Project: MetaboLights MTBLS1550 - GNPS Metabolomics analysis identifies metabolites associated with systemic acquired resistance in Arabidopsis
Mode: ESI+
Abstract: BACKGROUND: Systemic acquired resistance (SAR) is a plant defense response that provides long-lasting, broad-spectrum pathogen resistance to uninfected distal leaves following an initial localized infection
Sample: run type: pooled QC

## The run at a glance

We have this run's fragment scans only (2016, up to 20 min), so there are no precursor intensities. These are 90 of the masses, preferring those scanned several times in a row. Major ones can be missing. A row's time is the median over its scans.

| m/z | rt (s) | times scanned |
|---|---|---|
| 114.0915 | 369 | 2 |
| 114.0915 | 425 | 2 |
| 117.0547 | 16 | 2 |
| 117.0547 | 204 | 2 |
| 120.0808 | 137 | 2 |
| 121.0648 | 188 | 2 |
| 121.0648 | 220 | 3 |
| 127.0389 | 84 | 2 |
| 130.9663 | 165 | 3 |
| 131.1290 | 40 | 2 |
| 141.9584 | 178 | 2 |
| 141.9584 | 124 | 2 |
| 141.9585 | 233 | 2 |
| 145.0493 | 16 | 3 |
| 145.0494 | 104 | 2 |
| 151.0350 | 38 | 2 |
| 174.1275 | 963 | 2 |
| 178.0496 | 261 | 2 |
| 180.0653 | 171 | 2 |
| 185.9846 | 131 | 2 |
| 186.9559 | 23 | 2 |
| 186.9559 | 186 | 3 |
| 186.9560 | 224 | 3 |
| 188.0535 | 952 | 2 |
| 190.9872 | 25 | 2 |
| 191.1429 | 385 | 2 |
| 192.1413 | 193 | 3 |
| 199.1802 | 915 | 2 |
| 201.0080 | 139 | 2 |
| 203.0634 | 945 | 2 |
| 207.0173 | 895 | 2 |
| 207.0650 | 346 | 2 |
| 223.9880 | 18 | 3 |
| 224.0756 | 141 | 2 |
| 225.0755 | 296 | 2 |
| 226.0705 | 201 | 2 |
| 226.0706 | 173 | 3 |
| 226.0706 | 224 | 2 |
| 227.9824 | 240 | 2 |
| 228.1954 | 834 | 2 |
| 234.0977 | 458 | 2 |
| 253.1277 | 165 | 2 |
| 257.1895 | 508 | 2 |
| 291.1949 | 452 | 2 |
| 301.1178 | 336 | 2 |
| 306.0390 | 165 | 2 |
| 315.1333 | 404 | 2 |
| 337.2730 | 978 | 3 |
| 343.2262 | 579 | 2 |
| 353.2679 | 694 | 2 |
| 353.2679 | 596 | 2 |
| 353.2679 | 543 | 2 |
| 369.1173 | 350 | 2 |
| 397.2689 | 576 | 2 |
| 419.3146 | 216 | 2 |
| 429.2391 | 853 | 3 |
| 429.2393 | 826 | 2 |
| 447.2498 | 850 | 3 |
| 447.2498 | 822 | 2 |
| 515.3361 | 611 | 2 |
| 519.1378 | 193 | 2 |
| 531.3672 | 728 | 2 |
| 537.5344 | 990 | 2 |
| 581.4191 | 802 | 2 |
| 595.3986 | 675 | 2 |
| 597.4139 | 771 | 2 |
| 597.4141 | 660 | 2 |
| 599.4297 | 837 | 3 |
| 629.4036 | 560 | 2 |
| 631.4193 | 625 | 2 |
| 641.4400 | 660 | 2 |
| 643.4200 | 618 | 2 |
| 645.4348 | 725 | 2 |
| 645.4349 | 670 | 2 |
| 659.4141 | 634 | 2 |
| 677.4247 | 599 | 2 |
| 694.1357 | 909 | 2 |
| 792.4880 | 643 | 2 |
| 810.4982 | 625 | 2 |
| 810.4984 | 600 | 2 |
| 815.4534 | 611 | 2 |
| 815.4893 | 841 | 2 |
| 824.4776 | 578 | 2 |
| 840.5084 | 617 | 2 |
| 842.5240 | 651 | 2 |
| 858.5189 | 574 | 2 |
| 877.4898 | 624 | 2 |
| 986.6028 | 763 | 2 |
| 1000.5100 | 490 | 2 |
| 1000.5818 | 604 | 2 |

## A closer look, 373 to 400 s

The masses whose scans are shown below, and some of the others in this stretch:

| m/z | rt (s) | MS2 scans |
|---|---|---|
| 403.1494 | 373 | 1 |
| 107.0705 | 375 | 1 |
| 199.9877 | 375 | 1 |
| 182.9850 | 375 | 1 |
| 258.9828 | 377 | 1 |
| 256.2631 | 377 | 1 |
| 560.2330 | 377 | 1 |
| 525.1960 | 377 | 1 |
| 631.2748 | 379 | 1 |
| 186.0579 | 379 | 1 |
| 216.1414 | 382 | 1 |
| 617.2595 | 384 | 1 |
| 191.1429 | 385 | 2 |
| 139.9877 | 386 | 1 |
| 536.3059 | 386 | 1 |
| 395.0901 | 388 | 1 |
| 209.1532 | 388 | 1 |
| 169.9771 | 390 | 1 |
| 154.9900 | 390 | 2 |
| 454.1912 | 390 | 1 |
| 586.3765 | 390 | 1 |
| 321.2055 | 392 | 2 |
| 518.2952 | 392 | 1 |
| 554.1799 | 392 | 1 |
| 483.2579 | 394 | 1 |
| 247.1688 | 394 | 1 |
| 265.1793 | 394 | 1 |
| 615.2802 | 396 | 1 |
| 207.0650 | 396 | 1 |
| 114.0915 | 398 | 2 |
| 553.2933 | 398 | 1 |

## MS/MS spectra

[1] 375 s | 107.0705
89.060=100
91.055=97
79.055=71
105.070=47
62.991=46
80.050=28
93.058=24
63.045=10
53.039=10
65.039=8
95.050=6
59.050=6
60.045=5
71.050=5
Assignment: Likely Diethylene glycol, OCCOCCO (C4H10O3, [M+H]+). Much of the strong signal is not assigned to this ion.

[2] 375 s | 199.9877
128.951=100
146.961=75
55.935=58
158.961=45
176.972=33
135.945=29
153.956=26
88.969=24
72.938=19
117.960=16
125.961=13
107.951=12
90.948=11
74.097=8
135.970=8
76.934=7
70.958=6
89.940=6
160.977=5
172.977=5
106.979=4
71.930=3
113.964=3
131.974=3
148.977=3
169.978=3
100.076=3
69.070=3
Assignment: Reads as inorganic or metal-containing ion.

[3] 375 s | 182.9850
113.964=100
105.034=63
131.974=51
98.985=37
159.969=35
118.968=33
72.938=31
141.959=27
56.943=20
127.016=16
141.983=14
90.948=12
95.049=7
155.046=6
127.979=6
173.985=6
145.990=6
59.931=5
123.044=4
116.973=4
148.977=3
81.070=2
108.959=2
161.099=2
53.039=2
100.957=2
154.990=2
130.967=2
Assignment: Reads as inorganic or metal-containing ion.

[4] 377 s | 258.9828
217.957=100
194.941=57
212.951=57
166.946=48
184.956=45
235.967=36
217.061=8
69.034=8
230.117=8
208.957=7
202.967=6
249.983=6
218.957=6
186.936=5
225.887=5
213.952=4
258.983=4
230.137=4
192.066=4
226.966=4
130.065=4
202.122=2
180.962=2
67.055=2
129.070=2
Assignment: Reads as inorganic or metal-containing ion.

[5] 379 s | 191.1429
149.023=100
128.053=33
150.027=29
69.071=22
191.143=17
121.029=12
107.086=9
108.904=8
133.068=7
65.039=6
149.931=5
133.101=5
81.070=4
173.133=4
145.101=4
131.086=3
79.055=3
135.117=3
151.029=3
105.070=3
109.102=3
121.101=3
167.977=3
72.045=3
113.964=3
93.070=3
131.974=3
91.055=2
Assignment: The ion is C13H19O+. This scan alone may not settle the call. Much of the strong signal is not assigned to this ion.

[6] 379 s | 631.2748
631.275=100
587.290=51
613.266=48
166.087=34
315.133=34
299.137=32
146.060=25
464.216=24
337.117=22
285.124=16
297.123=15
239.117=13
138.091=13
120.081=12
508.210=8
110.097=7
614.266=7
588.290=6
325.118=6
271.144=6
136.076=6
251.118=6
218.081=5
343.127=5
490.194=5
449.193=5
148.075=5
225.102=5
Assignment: C34H39N4O8+; most likely C34H38N4O8 as [M+H]+. No structure assigned. Class: Tetrapyrroles and derivatives.
Peak formulas, by exact mass: 110.097 C7H12N+; 120.081 C8H10N+; 136.076 C8H10NO+; 138.091 C8H12NO+; 146.060 C9H8NO+; 148.075 C9H10NO+; 166.087 C9H12NO2+; 218.081 C12H12NO3+; 225.102 C14H13N2O+; 251.118 C16H15N2O+; 271.144 C16H19N2O2+; 285.124 C16H17N2O3+; 299.137 C14H21NO6+•; 325.118 C18H17N2O4+; 337.117 C16H19NO7+•; 343.127 C15H21NO8+•; 449.193 C22H29N2O8+; 464.216 C23H32N2O8+•; 613.266 C34H37N4O7+ (loss of H2O); 631.275 precursor
Chance of each structure for C34H38N4O8 [M+H]+: Brassica napus non-fluorescent chlorophyll catabolite 3, C=CC1=C(C)C(Cc2[nH]c(C3c4[nH]c(Cc5[nH]c(C=O)c(C)c5CCO)c(C)c4C(=O)C3C(=O)O)c(CCC(=O)O)c2C)NC1=O, p=0.42; not listed, p=0.58

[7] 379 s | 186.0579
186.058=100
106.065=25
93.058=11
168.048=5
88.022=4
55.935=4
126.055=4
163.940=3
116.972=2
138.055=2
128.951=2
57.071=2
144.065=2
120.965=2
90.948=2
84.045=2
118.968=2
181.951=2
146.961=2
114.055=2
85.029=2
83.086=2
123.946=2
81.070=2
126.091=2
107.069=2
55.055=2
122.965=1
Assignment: Ion formula probably C8H12NO2S+.
Peak formulas, by exact mass: 55.055 C4H7+; 57.071 C4H9+; 81.070 C6H9+; 83.086 C6H11+; 84.045 C4H6NO+; 85.029 C4H5O2+; 88.022 C3H6NS+ (loss of C5H6O2); 93.058 C6H7N+•; 106.065 C7H8N+ (loss of CH4O2S); 114.055 C5H8NO2+ (loss of C3H4S); 126.055 C6H8NO2+ (loss of C2H4S); 126.091 C7H12NO+ (loss of COS); 138.055 C7H8NO2+ (loss of CH4S); 168.048 C8H10NOS+ (loss of H2O); 186.058 precursor

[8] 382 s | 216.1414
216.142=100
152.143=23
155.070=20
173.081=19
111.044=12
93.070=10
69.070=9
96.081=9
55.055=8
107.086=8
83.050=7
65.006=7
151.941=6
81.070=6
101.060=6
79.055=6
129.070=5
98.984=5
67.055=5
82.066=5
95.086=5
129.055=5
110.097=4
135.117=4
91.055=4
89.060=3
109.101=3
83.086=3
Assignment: Fragments with one fitting formula: 152.143 C10H18N+, 110.097 C7H12N+, 109.101 C8H13+, 96.081 C6H10N+, 95.086 C7H11+, 83.050 C5H7O+, 82.066 C5H8N+, 81.070 C6H9+, 69.070 C5H9+.

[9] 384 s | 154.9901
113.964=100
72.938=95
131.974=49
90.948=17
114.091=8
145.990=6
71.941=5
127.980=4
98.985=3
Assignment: Reads as inorganic or metal-containing ion.

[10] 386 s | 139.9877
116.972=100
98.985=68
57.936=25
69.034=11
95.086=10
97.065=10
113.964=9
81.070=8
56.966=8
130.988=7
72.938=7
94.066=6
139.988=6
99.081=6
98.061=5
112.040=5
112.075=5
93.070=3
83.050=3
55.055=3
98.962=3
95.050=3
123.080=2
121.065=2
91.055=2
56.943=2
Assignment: Not annotated.

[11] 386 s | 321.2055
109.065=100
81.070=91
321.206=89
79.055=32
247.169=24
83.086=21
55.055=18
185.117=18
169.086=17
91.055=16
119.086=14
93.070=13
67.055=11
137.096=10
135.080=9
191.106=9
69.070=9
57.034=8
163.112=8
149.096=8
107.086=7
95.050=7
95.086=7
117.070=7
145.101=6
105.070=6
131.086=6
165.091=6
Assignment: The ion is C19H29O4+.
Peak formulas, by exact mass: 55.055 C4H7+; 57.034 C3H5O+; 67.055 C5H7+; 69.070 C5H9+; 79.055 C6H7+; 81.070 C6H9+; 83.086 C6H11+; 91.055 C7H7+; 93.070 C7H9+; 95.050 C6H7O+; 95.086 C7H11+; 105.070 C8H9+; 107.086 C8H11+; 109.065 C7H9O+; 117.070 C9H9+; 119.086 C9H11+; 131.086 C10H11+; 135.080 C9H11O+; 137.096 C9H13O+; 145.101 C11H13+; 149.096 C10H13O+; 163.112 C11H15O+; 165.091 C10H13O2+; 169.086 C9H13O3+; 185.117 C10H17O3+; 191.106 C12H15O2+; 247.169 C16H23O2+ (loss of C3H6O2); 321.206 precursor

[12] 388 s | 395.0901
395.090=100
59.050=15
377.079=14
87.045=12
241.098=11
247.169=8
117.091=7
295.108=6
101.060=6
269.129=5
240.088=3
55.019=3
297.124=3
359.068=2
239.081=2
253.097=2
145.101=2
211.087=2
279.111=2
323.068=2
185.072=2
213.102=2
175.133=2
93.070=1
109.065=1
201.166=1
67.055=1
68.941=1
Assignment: Fragments with one fitting formula: 145.101 C11H13+, 117.091 C6H13O2+, 109.065 C7H9O+, 101.060 C5H9O2+, 93.070 C7H9+, 87.045 C4H7O2+.

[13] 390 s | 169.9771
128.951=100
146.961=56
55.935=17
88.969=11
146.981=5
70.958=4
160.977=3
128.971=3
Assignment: Reads as inorganic or metal-containing ion.

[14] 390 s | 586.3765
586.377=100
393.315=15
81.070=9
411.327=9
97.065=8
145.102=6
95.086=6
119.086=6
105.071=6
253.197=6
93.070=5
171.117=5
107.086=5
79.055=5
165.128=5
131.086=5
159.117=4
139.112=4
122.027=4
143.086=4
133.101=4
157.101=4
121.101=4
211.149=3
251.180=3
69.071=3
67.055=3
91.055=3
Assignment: Ranked ion formulas (unconfirmed): C31H56NO7S+ 0.37. Fragments with one fitting formula: 171.117 C13H15+, 165.128 C11H17O+, 159.117 C12H15+, 157.101 C12H13+, 145.102 C11H13+, 143.086 C11H11+, 139.112 C9H15O+, 133.101 C10H13+, 131.086 C10H11+, 121.101 C9H13+, 119.086 C9H11+, 107.086 C8H11+, 105.071 C8H9+, 97.065 C6H9O+, 95.086 C7H11+, 93.070 C7H9+, 81.070 C6H9+, 79.055 C6H7+.

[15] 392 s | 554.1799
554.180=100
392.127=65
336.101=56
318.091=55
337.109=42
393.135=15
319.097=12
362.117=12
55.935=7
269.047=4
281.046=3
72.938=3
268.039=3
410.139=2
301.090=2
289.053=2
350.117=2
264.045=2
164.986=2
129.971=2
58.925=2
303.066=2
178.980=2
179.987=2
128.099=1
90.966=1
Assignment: Ranked ion formulas (unconfirmed): C24H32N3O10S+ 0.11.

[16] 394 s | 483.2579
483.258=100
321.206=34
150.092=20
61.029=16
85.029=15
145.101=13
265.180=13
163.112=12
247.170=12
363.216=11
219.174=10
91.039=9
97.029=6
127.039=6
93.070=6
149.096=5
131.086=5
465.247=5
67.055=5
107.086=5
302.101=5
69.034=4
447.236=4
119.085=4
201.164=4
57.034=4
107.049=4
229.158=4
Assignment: Ion formula probably C25H39O9+. This scan alone may not settle the call.
Peak formulas, by exact mass: 57.034 C3H5O+; 61.029 C2H5O2+; 67.055 C5H7+; 69.034 C4H5O+; 85.029 C4H5O2+; 91.039 C3H7O3+; 93.070 C7H9+; 97.029 C5H5O2+; 107.049 C7H7O+; 107.086 C8H11+; 119.085 C9H11+; 127.039 C6H7O3+; 131.086 C10H11+; 145.101 C11H13+; 149.096 C10H13O+; 163.112 C11H15O+; 201.164 C15H21+; 219.174 C15H23O+; 247.170 C16H23O2+; 265.180 C16H25O3+; 321.206 C19H29O4+; 483.258 precursor

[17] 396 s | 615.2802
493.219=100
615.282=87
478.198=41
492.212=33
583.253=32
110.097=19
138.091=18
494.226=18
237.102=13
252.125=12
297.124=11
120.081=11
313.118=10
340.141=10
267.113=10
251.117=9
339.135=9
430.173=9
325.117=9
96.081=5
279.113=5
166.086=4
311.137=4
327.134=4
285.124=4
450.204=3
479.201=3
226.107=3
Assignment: C34H39N4O7+; most likely C34H38N4O7 as [M+H]+. No structure assigned.

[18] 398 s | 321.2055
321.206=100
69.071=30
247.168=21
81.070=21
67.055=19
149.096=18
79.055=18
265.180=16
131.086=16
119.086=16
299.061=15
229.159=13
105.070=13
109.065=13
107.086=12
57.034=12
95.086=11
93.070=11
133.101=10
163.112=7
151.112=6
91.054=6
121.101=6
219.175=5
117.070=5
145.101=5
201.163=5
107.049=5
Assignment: The ion is C19H29O4+.
Peak formulas, by exact mass: 57.034 C3H5O+; 67.055 C5H7+; 69.071 C5H9+; 79.055 C6H7+; 81.070 C6H9+; 91.054 C7H7+; 93.070 C7H9+; 95.086 C7H11+; 105.070 C8H9+; 107.049 C7H7O+; 107.086 C8H11+; 109.065 C7H9O+; 117.070 C9H9+; 119.086 C9H11+; 121.101 C9H13+; 131.086 C10H11+; 133.101 C10H13+; 145.101 C11H13+; 149.096 C10H13O+; 151.112 C10H15O+; 163.112 C11H15O+; 201.163 C15H21+; 219.175 C15H23O+; 229.159 C16H21O+ (loss of C3H8O3); 265.180 C16H25O3+ (loss of C3H4O); 321.206 precursor

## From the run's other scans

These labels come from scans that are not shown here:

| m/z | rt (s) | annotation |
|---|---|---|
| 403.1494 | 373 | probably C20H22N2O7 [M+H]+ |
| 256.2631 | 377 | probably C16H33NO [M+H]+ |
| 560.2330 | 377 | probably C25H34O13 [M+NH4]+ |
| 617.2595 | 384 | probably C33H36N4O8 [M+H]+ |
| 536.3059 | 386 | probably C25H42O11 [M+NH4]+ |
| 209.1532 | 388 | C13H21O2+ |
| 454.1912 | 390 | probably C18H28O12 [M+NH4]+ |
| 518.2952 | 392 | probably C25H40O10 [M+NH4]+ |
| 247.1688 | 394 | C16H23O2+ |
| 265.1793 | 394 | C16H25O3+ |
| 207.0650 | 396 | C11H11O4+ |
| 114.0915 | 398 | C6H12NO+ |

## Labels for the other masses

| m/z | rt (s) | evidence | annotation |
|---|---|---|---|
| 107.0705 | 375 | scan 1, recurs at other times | likely Diethylene glycol, C4H10O3 [M+H]+ (the spectrum may be mixed), usually a lab contaminant (perhaps background, or a peak's tail) |
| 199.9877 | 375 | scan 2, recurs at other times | probably an inorganic or metal-containing ion (perhaps background, or a peak's tail) |
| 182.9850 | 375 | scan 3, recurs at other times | probably an inorganic or metal-containing ion (perhaps background, or a peak's tail) |
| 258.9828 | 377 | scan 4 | probably an inorganic or metal-containing ion |
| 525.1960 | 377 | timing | probably [M+H-H2O]+ of the molecule that gives 560.2330 (C25H34O13) |
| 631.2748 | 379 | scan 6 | probably C34H38N4O8 [M+H]+ |
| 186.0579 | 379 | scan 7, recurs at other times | tentatively C8H12NO2S+ (perhaps background, or a peak's tail) |
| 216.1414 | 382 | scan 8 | unassigned |
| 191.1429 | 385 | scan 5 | probably C13H19O+ (the spectrum may be mixed) |
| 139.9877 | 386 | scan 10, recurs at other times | unassigned (perhaps background, or a peak's tail) |
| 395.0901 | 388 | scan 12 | unassigned |
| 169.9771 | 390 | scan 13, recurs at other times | probably an inorganic or metal-containing ion (perhaps background, or a peak's tail) |
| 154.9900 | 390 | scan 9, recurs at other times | probably an inorganic or metal-containing ion (perhaps background, or a peak's tail) |
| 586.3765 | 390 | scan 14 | unassigned |
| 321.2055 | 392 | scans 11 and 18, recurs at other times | C19H29O4+ (perhaps background, or a peak's tail) |
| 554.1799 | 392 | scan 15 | unassigned |
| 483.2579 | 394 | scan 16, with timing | probably [M+H-H2O]+ of the molecule that gives 518.2952 (C25H40O10) |
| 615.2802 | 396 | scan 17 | probably C34H38N4O7 [M+H]+ |
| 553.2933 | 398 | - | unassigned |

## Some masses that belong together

- At 377 s, 2 masses probably come from one molecule, C25H34O13: 560.2330 [M+NH4]+ and 525.1960 [M+H-H2O]+.
- At 392 s, 2 masses probably come from one molecule, C25H40O10: 518.2952 [M+NH4]+ and 483.2579 [M+H-H2O]+.